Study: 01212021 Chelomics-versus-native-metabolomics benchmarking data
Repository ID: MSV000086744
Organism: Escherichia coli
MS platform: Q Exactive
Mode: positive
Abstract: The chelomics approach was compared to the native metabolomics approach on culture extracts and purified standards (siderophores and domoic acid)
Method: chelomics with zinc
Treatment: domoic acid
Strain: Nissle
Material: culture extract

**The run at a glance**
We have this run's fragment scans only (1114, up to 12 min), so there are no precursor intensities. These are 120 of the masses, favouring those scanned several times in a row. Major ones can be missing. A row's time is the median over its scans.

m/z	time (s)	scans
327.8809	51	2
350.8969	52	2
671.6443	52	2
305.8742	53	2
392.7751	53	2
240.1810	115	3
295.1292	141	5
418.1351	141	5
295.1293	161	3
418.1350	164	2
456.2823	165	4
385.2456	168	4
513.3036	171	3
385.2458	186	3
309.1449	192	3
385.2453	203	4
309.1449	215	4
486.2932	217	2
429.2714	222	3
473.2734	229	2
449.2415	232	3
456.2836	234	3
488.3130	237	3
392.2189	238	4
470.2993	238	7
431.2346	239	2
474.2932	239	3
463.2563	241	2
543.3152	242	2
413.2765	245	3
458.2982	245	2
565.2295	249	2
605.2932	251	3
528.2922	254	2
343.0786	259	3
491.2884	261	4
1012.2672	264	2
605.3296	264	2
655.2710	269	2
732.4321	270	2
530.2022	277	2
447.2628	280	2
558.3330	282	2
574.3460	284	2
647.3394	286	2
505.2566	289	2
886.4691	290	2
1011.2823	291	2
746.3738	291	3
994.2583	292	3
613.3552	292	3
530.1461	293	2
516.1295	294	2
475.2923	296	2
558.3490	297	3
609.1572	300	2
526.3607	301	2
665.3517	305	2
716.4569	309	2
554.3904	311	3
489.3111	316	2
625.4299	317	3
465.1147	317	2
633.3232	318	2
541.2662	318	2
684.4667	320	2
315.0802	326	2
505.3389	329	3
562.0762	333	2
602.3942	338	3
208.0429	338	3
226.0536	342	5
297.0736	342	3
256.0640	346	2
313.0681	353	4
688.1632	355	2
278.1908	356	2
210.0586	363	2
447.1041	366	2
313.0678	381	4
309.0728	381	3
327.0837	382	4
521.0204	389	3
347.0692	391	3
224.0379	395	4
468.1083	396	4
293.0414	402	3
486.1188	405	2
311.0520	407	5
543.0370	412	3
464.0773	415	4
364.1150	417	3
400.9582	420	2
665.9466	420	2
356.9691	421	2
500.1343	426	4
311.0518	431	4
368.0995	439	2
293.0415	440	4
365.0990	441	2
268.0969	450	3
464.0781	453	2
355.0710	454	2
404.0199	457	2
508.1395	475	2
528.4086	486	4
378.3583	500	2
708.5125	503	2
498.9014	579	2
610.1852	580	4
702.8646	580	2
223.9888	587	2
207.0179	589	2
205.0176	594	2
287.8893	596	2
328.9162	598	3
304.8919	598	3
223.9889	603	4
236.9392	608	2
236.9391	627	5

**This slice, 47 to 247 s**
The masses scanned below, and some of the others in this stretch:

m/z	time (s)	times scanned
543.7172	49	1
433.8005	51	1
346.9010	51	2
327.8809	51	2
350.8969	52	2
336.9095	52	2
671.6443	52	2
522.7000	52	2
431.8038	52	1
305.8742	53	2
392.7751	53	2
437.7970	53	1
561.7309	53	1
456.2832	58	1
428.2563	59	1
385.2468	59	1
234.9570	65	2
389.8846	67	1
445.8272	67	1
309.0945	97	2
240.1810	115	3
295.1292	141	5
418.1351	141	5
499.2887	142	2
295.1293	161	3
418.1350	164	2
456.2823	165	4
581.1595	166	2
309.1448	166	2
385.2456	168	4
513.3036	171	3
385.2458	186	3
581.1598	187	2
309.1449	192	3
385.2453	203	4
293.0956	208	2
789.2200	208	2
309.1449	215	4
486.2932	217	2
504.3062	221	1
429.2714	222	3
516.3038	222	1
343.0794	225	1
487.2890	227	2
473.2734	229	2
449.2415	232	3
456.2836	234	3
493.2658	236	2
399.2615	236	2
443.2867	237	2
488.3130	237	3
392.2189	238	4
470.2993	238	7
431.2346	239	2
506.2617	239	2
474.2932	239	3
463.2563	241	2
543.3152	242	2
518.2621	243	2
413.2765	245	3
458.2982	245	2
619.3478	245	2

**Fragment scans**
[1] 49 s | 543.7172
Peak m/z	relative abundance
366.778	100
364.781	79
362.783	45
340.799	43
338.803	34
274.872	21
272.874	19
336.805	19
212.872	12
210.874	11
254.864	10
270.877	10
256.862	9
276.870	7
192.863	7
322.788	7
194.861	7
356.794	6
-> Likely inorganic or metal-containing ion. Confidence 0.65.

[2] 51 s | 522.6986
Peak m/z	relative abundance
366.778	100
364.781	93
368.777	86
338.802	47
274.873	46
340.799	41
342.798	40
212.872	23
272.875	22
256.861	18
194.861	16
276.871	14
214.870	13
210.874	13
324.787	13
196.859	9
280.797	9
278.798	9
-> Likely inorganic or metal-containing ion. Confidence 0.80.

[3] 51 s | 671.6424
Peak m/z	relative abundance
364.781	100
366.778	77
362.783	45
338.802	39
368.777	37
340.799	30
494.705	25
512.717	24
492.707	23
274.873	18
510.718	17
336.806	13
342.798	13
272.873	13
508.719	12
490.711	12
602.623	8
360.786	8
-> Likely inorganic or metal-containing ion. Confidence 0.80.

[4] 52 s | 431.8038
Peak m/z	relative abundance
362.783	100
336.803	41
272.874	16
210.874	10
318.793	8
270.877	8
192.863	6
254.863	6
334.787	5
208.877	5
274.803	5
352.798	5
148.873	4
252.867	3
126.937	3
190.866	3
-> Likely inorganic or metal-containing ion. Confidence 0.80.

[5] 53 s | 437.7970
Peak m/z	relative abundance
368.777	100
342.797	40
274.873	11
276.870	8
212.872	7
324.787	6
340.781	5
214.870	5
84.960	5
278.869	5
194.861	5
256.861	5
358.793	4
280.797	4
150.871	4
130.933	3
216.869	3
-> Likely inorganic or metal-containing ion. Confidence 0.65.

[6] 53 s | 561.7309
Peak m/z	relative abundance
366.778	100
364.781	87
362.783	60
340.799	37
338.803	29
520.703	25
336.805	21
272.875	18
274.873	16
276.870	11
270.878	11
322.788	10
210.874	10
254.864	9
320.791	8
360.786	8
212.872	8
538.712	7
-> Likely inorganic or metal-containing ion. Confidence 0.65.

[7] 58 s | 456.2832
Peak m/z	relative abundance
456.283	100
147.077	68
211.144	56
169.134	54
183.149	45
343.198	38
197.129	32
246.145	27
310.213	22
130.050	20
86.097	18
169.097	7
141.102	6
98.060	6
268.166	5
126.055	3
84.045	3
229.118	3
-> Ion C21H38N5O6+, likely [M+H]+ of C21H37N5O6; structure open. Confidence 1.00.
Possible structures for C21H37N5O6 [M+H]+ (probability):
  CCC(C)C(N)C(=O)N1CCCC1C(=O)NC(C(=O)NC(CCC(N)=O)C(=O)O)C(C)C (in silico): 0.06
  CC(C)CC(N)C(=O)N1CCCC1C(=O)NC(C(=O)NC(CCC(N)=O)C(=O)O)C(C)C (in silico): 0.06
  none of these: 0.88
Peak formulas, by exact mass:
  84.045 C4H6NO+
  86.097 C5H12N+
  98.060 C5H8NO+
  126.055 C6H8NO2+
  130.050 C5H8NO3+
  141.102 C7H13N2O+
  147.077 C5H11N2O3+
  169.097 C8H13N2O2+
  169.134 C9H17N2O+
  183.149 C10H19N2O+
  197.129 C10H17N2O2+
  211.144 C11H19N2O2+
  229.118 C10H17N2O4+
  246.145 C10H20N3O4+
  268.166 C13H22N3O3+
  310.213 C16H28N3O3+
  343.198 C15H27N4O5+
  456.283 C21H38N5O6+ precursor

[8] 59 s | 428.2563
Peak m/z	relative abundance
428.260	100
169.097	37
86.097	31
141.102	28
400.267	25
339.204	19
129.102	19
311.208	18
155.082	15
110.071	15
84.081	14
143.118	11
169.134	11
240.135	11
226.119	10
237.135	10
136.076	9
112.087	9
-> Low-mass fragments fit 169.097 C8H13N2O2+, 155.082 C7H11N2O2+, 143.118 C7H15N2O+, 141.102 C7H13N2O+, 136.076 C8H10NO+, 129.102 C6H13N2O+, 112.087 C5H10N3+, 110.071 C5H8N3+, 86.097 C5H12N+, 84.081 C5H10N+. Often a marker: 136.076 (tyrosine immonium), 110.071 (histidine immonium), 86.097 (leucine or isoleucine immonium); isomers are possible.

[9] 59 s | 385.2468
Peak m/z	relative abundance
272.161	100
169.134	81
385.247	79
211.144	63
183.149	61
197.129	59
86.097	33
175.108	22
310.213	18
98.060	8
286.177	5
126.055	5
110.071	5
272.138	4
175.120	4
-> Ion C18H33N4O5+, likely [M+H]+ of C18H32N4O5; structure open. Confidence 1.00.
Possible structures for C18H32N4O5 [M+H]+ (probability):
  CCC(C)C(N)C(=O)N1CCCC1C(=O)NC(C(=O)NCC(=O)O)C(C)C (in silico): 0.07
  CC(C)CC(N)C(=O)N1CCCC1C(=O)NC(C(=O)NCC(=O)O)C(C)C (in silico): 0.04
  none of these: 0.89
Peak formulas, by exact mass:
  86.097 C5H12N+
  98.060 C5H8NO+
  110.071 C5H8N3+
  126.055 C6H8NO2+
  169.134 C9H17N2O+
  175.108 C7H15N2O3+
  183.149 C10H19N2O+
  197.129 C10H17N2O2+
  211.144 C11H19N2O2+
  272.161 C12H22N3O4+
  286.177 C13H24N3O4+ (loss of C5H9NO)
  310.213 C16H28N3O3+ (loss of C2H5NO2)
  385.247 C18H33N4O5+ precursor

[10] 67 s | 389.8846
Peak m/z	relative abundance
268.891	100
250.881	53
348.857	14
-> Likely inorganic or metal-containing ion. Confidence 0.65.

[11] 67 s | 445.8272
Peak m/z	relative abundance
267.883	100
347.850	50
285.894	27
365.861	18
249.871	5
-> Likely inorganic or metal-containing ion. Confidence 0.80.

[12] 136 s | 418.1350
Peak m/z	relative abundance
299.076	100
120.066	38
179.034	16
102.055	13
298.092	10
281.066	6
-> Ion formula C17H24NO11+; adduct and structure open. Confidence 1.00.
Peak formulas, by exact mass:
  102.055 C4H8NO2+
  120.066 C4H10NO3+
  179.034 C9H7O4+
  281.066 C13H13O7+
  298.092 C13H16NO7+
  299.076 C13H15O8+

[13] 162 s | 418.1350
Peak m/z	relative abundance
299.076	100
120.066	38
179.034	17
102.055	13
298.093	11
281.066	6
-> Ion formula C17H24NO11+; adduct and structure open. Confidence 1.00.
Peak formulas, by exact mass:
  102.055 C4H8NO2+
  120.066 C4H10NO3+
  179.034 C9H7O4+
  281.066 C13H13O7+
  298.093 C13H16NO7+
  299.076 C13H15O8+

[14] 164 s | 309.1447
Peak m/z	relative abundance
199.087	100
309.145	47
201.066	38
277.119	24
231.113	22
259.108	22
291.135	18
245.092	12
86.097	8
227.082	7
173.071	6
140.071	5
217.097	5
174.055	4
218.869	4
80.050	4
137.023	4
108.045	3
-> Ion C15H21N2O5+, likely [M+H]+ of C15H20N2O5; structure open. Confidence 0.97.
Peak formulas, by exact mass:
  86.097 C5H12N+
  140.071 C7H10NO2+
  173.071 C10H9N2O+
  174.055 C10H8NO2+
  199.087 C12H11N2O+
  217.097 C12H13N2O2+ (loss of C3H8O3)
  227.082 C13H11N2O2+
  231.113 C13H15N2O2+ (loss of C2H6O3)
  245.092 C13H13N2O3+
  259.108 C14H15N2O3+
  277.119 C14H17N2O4+ (loss of CH4O)
  291.135 C15H19N2O4+ (loss of H2O)
  309.145 C15H21N2O5+ precursor

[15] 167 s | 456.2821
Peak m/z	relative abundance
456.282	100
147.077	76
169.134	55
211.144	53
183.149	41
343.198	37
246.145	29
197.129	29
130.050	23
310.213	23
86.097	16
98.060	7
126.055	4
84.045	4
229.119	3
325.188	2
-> Ion C21H38N5O6+, likely [M+H]+ of C21H37N5O6; structure open. Confidence 1.00.
Possible structures for C21H37N5O6 [M+H]+ (probability):
  CCC(C)C(N)C(=O)N1CCCC1C(=O)NC(C(=O)NC(CCC(N)=O)C(=O)O)C(C)C (in silico): 0.06
  CC(C)CC(N)C(=O)N1CCCC1C(=O)NC(C(=O)NC(CCC(N)=O)C(=O)O)C(C)C (in silico): 0.06
  none of these: 0.88
Peak formulas, by exact mass:
  84.045 C4H6NO+
  86.097 C5H12N+
  98.060 C5H8NO+
  126.055 C6H8NO2+
  130.050 C5H8NO3+
  147.077 C5H11N2O3+
  169.134 C9H17N2O+
  183.149 C10H19N2O+
  197.129 C10H17N2O2+
  211.144 C11H19N2O2+
  229.119 C10H17N2O4+
  246.145 C10H20N3O4+
  310.213 C16H28N3O3+
  343.198 C15H27N4O5+
  456.282 C21H38N5O6+ precursor

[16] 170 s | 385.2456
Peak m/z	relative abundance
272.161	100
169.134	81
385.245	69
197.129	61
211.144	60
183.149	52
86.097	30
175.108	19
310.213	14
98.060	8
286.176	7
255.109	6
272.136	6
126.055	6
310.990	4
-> Ion C18H33N4O5+, likely [M+H]+ of C18H32N4O5; structure open. Confidence 1.00.
Possible structures for C18H32N4O5 [M+H]+ (probability):
  CCC(C)C(N)C(=O)N1CCCC1C(=O)NC(C(=O)NCC(=O)O)C(C)C (in silico): 0.07
  CC(C)CC(N)C(=O)N1CCCC1C(=O)NC(C(=O)NCC(=O)O)C(C)C (in silico): 0.04
  none of these: 0.89
Peak formulas, by exact mass:
  86.097 C5H12N+
  98.060 C5H8NO+
  126.055 C6H8NO2+
  169.134 C9H17N2O+
  175.108 C7H15N2O3+
  183.149 C10H19N2O+
  197.129 C10H17N2O2+
  211.144 C11H19N2O2+
  255.109 C10H15N4O4+
  272.161 C12H22N3O4+
  286.176 C13H24N3O4+ (loss of C5H9NO)
  310.213 C16H28N3O3+ (loss of C2H5NO2)
  385.245 C18H33N4O5+ precursor

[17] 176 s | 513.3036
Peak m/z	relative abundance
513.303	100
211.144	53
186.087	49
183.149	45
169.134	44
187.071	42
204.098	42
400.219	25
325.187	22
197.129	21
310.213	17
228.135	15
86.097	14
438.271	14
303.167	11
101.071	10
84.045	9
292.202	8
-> Ion C23H41N6O7+, likely [M+H]+ of C23H40N6O7; structure open. Confidence 1.00.
Peak formulas, by exact mass:
  84.045 C4H6NO+
  86.097 C5H12N+
  101.071 C4H9N2O+
  169.134 C9H17N2O+
  183.149 C10H19N2O+
  186.087 C7H12N3O3+
  187.071 C7H11N2O4+
  197.129 C10H17N2O2+
  204.098 C7H14N3O4+
  211.144 C11H19N2O2+
  228.135 C10H18N3O3+
  292.202 C16H26N3O2+
  303.167 C12H23N4O5+
  310.213 C16H28N3O3+
  325.187 C15H25N4O4+
  400.219 C17H30N5O6+
  438.271 C21H36N5O5+ (loss of C2H5NO2)
  513.303 C23H41N6O7+ precursor

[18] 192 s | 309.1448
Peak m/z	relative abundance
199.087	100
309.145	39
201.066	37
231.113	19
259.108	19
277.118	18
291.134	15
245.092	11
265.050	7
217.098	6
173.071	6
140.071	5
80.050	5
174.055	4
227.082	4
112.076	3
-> Ion C15H21N2O5+, likely [M+H]+ of C15H20N2O5; structure open. Confidence 0.97.
Peak formulas, by exact mass:
  80.050 C5H6N+
  140.071 C7H10NO2+
  173.071 C10H9N2O+
  174.055 C10H8NO2+
  199.087 C12H11N2O+
  217.098 C12H13N2O2+ (loss of C3H8O3)
  231.113 C13H15N2O2+ (loss of C2H6O3)
  245.092 C13H13N2O3+
  259.108 C14H15N2O3+
  277.118 C14H17N2O4+ (loss of CH4O)
  291.134 C15H19N2O4+ (loss of H2O)
  309.145 C15H21N2O5+ precursor

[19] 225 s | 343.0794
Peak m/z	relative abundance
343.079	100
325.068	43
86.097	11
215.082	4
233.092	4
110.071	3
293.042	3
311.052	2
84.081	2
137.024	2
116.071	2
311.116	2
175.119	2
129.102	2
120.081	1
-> Losses from the precursor: H2O to 325.068. Low-mass fragments fit 110.071 C5H8N3+, 86.097 C5H12N+. Often a marker: 86.097 (leucine or isoleucine immonium); isomers are possible.

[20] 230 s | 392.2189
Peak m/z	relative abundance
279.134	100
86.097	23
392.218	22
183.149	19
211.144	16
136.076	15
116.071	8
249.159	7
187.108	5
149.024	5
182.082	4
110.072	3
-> Tentatively Ile-Pro-Tyr, CCC(C)C(N)C(=O)N1CCCC1C(=O)NC(Cc1ccc(O)cc1)C(=O)O or a related isomer (C20H29N3O5, [M+H]+). Confidence 0.52.
Possible structures for C20H29N3O5 [M+H]+ (probability):
  Ile-Pro-Tyr, CCC(C)C(N)C(=O)N1CCCC1C(=O)NC(Cc1ccc(O)cc1)C(=O)O: 0.19
  Leu-Pro-Tyr, CC(C)CC(N)C(=O)N1CCCC1C(=O)NC(Cc1ccc(O)cc1)C(=O)O: 0.18
  none of these: 0.63
Peak formulas, by exact mass:
  86.097 C5H12N+
  116.071 C5H10NO2+
  136.076 C8H10NO+
  149.024 C8H5O3+
  183.149 C10H19N2O+
  187.108 C8H15N2O3+
  211.144 C11H19N2O2+
  249.159 C14H21N2O2+
  279.134 C14H19N2O4+
  392.218 C20H30N3O5+ precursor

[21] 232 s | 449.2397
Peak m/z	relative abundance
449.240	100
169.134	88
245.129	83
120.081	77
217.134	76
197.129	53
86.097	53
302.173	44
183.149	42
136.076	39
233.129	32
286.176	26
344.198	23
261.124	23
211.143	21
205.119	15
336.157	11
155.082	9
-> Ion C22H33N4O6+, likely [M+H]+ of C22H32N4O6; structure open. Confidence 0.93.
Peak formulas, by exact mass:
  86.097 C5H12N+
  120.081 C8H10N+
  136.076 C8H10NO+
  155.082 C7H11N2O2+
  169.134 C9H17N2O+
  183.149 C10H19N2O+
  197.129 C10H17N2O2+
  205.119 C8H17N2O4+
  211.143 C11H19N2O2+
  217.134 C13H17N2O+
  233.129 C13H17N2O2+
  245.129 C14H17N2O2+
  261.124 C14H17N2O3+
  286.176 C13H24N3O4+
  344.198 C19H26N3O3+
  449.240 C22H33N4O6+ precursor

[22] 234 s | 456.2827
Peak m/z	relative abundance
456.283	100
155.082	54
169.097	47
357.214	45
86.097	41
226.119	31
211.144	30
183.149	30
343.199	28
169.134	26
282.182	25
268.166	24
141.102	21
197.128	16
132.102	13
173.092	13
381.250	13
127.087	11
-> Ion C21H38N5O6+, likely [M+H]+ of C21H37N5O6; structure open. Confidence 0.75.
Peak formulas, by exact mass:
  86.097 C5H12N+
  127.087 C6H11N2O+
  132.102 C6H14NO2+
  141.102 C7H13N2O+
  155.082 C7H11N2O2+
  169.097 C8H13N2O2+
  169.134 C9H17N2O+
  173.092 C7H13N2O3+
  183.149 C10H19N2O+
  197.128 C10H17N2O2+
  211.144 C11H19N2O2+
  226.119 C10H16N3O3+
  268.166 C13H22N3O3+
  282.182 C14H24N3O3+
  343.199 C15H27N4O5+
  357.214 C16H29N4O5+ (loss of C5H9NO)
  381.250 C19H33N4O4+ (loss of C2H5NO2)
  456.283 C21H38N5O6+ precursor

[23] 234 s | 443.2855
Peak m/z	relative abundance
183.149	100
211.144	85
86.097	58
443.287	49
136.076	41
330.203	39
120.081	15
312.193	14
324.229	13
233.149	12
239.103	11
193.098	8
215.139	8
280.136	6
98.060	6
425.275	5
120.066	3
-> Ion C21H39N4O6+, likely [M+H]+ of C21H38N4O6; structure open. Confidence 1.00. Likely class: Polypeptides.
Possible structures for C21H38N4O6 [M+H]+ (probability):
  CC(C)CC(N)C(=O)N1CCCC1C(=O)NC(CC(C)C)C(=O)NC(C(=O)O)C(C)O (in silico): 0.04
  CCC(C)C(N)C(=O)N1CCCC1C(=O)NC(C(=O)NC(C(=O)O)C(C)O)C(C)CC (in silico): 0.03
  CCC(C)C(N)C(=O)N1CCCC1C(=O)NC(CC(C)C)C(=O)NC(C(=O)O)C(C)O (in silico): 0.03
  none of these: 0.90
Peak formulas, by exact mass:
  86.097 C5H12N+
  98.060 C5H8NO+
  120.081 C8H10N+
  136.076 C8H10NO+
  183.149 C10H19N2O+
  193.098 C10H13N2O2+
  211.144 C11H19N2O2+
  215.139 C10H19N2O3+
  233.149 C10H21N2O4+
  239.103 C11H15N2O4+
  312.193 C15H26N3O4+
  324.229 C17H30N3O3+
  330.203 C15H28N3O5+
  425.275 C21H37N4O5+ (loss of H2O)
  443.287 C21H39N4O6+ precursor

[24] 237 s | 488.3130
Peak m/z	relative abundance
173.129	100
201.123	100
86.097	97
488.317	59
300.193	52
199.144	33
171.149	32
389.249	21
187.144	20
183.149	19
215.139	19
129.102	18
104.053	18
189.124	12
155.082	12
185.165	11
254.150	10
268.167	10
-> Ranked ion formulas (unconfirmed): C27H42N3O5+ 0.81. If right, neutral C27H41N3O5, [M+H]+. If C27H42N3O5+: assigned ions: 300.193 C14H26N3O4+, 268.167 C13H22N3O3+, 254.150 C12H20N3O3+, 215.139 C10H19N2O3+, 201.123 C9H17N2O3+, 199.144 C10H19N2O2+, 189.124 C8H17N2O3+, 187.144 C9H19N2O2+, 185.165 C10H21N2O+, 183.149 C10H19N2O+, 173.129 C8H17N2O2+, 171.149 C9H19N2O+, 155.082 C7H11N2O2+, 129.102 C6H13N2O+, 86.097 C5H12N+.

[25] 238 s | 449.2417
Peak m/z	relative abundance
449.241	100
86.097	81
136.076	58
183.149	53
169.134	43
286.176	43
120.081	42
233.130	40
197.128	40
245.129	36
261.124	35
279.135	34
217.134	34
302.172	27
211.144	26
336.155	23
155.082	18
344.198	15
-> Tentatively CC(C)CC(NC(=O)C1CCCN1C(=O)C(N)Cc1ccc(O)cc1)C(=O)NCC(=O)O or a related isomer (C22H32N4O6, [M+H]+). Confidence 0.52. Likely class: Polypeptides.
Possible structures for C22H32N4O6 [M+H]+ (probability):
  CC(C)CC(NC(=O)C1CCCN1C(=O)C(N)Cc1ccc(O)cc1)C(=O)NCC(=O)O: 0.19
  none of these: 0.81
Peak formulas, by exact mass:
  86.097 C5H12N+
  120.081 C8H10N+
  136.076 C8H10NO+
  155.082 C7H11N2O2+
  169.134 C9H17N2O+
  183.149 C10H19N2O+
  197.128 C10H17N2O2+
  211.144 C11H19N2O2+
  217.134 C13H17N2O+
  233.130 C13H17N2O2+
  245.129 C14H17N2O2+
  261.124 C14H17N2O3+
  279.135 C14H19N2O4+
  286.176 C13H24N3O4+
  302.172 C13H24N3O5+
  336.155 C16H22N3O5+
  344.198 C19H26N3O3+
  449.241 C22H33N4O6+ precursor

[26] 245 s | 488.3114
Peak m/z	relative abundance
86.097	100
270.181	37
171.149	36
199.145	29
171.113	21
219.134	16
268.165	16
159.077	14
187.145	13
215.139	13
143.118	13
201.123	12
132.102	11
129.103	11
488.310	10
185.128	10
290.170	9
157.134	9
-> Low-mass fragments fit 171.149 C9H19N2O+, 171.113 C8H15N2O2+, 159.077 C6H11N2O3+, 157.134 C8H17N2O+, 143.118 C7H15N2O+, 132.102 C6H14NO2+, 129.103 C6H13N2O+, 86.097 C5H12N+. Often a marker: 86.097 (leucine or isoleucine immonium); isomers are possible. Ranked ion formulas (unconfirmed): C27H42N3O5+ 0.30.

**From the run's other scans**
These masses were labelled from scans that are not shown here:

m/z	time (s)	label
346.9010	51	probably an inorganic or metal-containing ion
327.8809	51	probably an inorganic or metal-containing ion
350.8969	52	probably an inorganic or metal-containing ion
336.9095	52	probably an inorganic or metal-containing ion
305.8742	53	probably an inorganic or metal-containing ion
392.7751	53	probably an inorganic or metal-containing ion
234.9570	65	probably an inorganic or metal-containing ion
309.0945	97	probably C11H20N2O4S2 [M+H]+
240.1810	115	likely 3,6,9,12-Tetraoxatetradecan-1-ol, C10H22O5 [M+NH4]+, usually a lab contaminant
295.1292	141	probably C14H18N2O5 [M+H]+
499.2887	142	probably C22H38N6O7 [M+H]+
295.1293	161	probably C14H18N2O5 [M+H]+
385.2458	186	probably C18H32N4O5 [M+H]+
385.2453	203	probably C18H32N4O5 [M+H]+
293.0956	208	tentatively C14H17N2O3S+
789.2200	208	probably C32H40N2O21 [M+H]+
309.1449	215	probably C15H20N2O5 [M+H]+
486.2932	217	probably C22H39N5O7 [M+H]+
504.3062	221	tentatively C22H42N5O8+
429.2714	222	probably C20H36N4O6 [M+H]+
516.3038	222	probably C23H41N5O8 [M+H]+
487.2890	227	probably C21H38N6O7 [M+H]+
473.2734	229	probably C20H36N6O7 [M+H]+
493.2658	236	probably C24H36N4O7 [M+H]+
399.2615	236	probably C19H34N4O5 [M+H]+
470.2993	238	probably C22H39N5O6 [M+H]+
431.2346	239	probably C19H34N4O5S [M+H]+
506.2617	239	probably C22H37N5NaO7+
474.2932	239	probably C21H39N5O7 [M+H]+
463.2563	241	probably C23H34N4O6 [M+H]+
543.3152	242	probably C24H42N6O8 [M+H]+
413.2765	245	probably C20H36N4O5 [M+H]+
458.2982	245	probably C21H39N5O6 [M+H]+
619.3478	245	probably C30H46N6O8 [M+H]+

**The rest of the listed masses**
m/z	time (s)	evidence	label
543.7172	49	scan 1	probably an inorganic or metal-containing ion
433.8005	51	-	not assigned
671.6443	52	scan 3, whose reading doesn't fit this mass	not assigned
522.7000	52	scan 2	probably an inorganic or metal-containing ion
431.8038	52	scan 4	probably an inorganic or metal-containing ion
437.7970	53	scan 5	probably an inorganic or metal-containing ion
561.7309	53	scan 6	probably an inorganic or metal-containing ion
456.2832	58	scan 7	probably C21H37N5O6 [M+H]+
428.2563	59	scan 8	not assigned
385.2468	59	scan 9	probably C18H32N4O5 [M+H]+
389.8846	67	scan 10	probably an inorganic or metal-containing ion
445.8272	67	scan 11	probably an inorganic or metal-containing ion
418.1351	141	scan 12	C17H24NO11+
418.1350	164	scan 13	C17H24NO11+
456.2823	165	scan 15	probably C21H37N5O6 [M+H]+
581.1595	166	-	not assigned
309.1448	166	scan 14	probably C15H20N2O5 [M+H]+
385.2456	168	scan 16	probably C18H32N4O5 [M+H]+
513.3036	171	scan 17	probably C23H40N6O7 [M+H]+
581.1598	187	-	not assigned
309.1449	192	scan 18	probably C15H20N2O5 [M+H]+
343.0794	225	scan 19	not assigned
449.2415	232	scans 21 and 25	tentatively CC(C)CC(NC(=O)C1CCCN1C(=O)C(N)Cc1ccc(O)cc1)C(=O)NCC(=O)O or an isomer, C22H32N4O6 [M+H]+
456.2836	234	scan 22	probably C21H37N5O6 [M+H]+
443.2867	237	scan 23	probably C21H38N4O6 [M+H]+
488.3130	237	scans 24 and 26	not assigned
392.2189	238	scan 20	tentatively Ile-Pro-Tyr or an isomer, C20H29N3O5 [M+H]+
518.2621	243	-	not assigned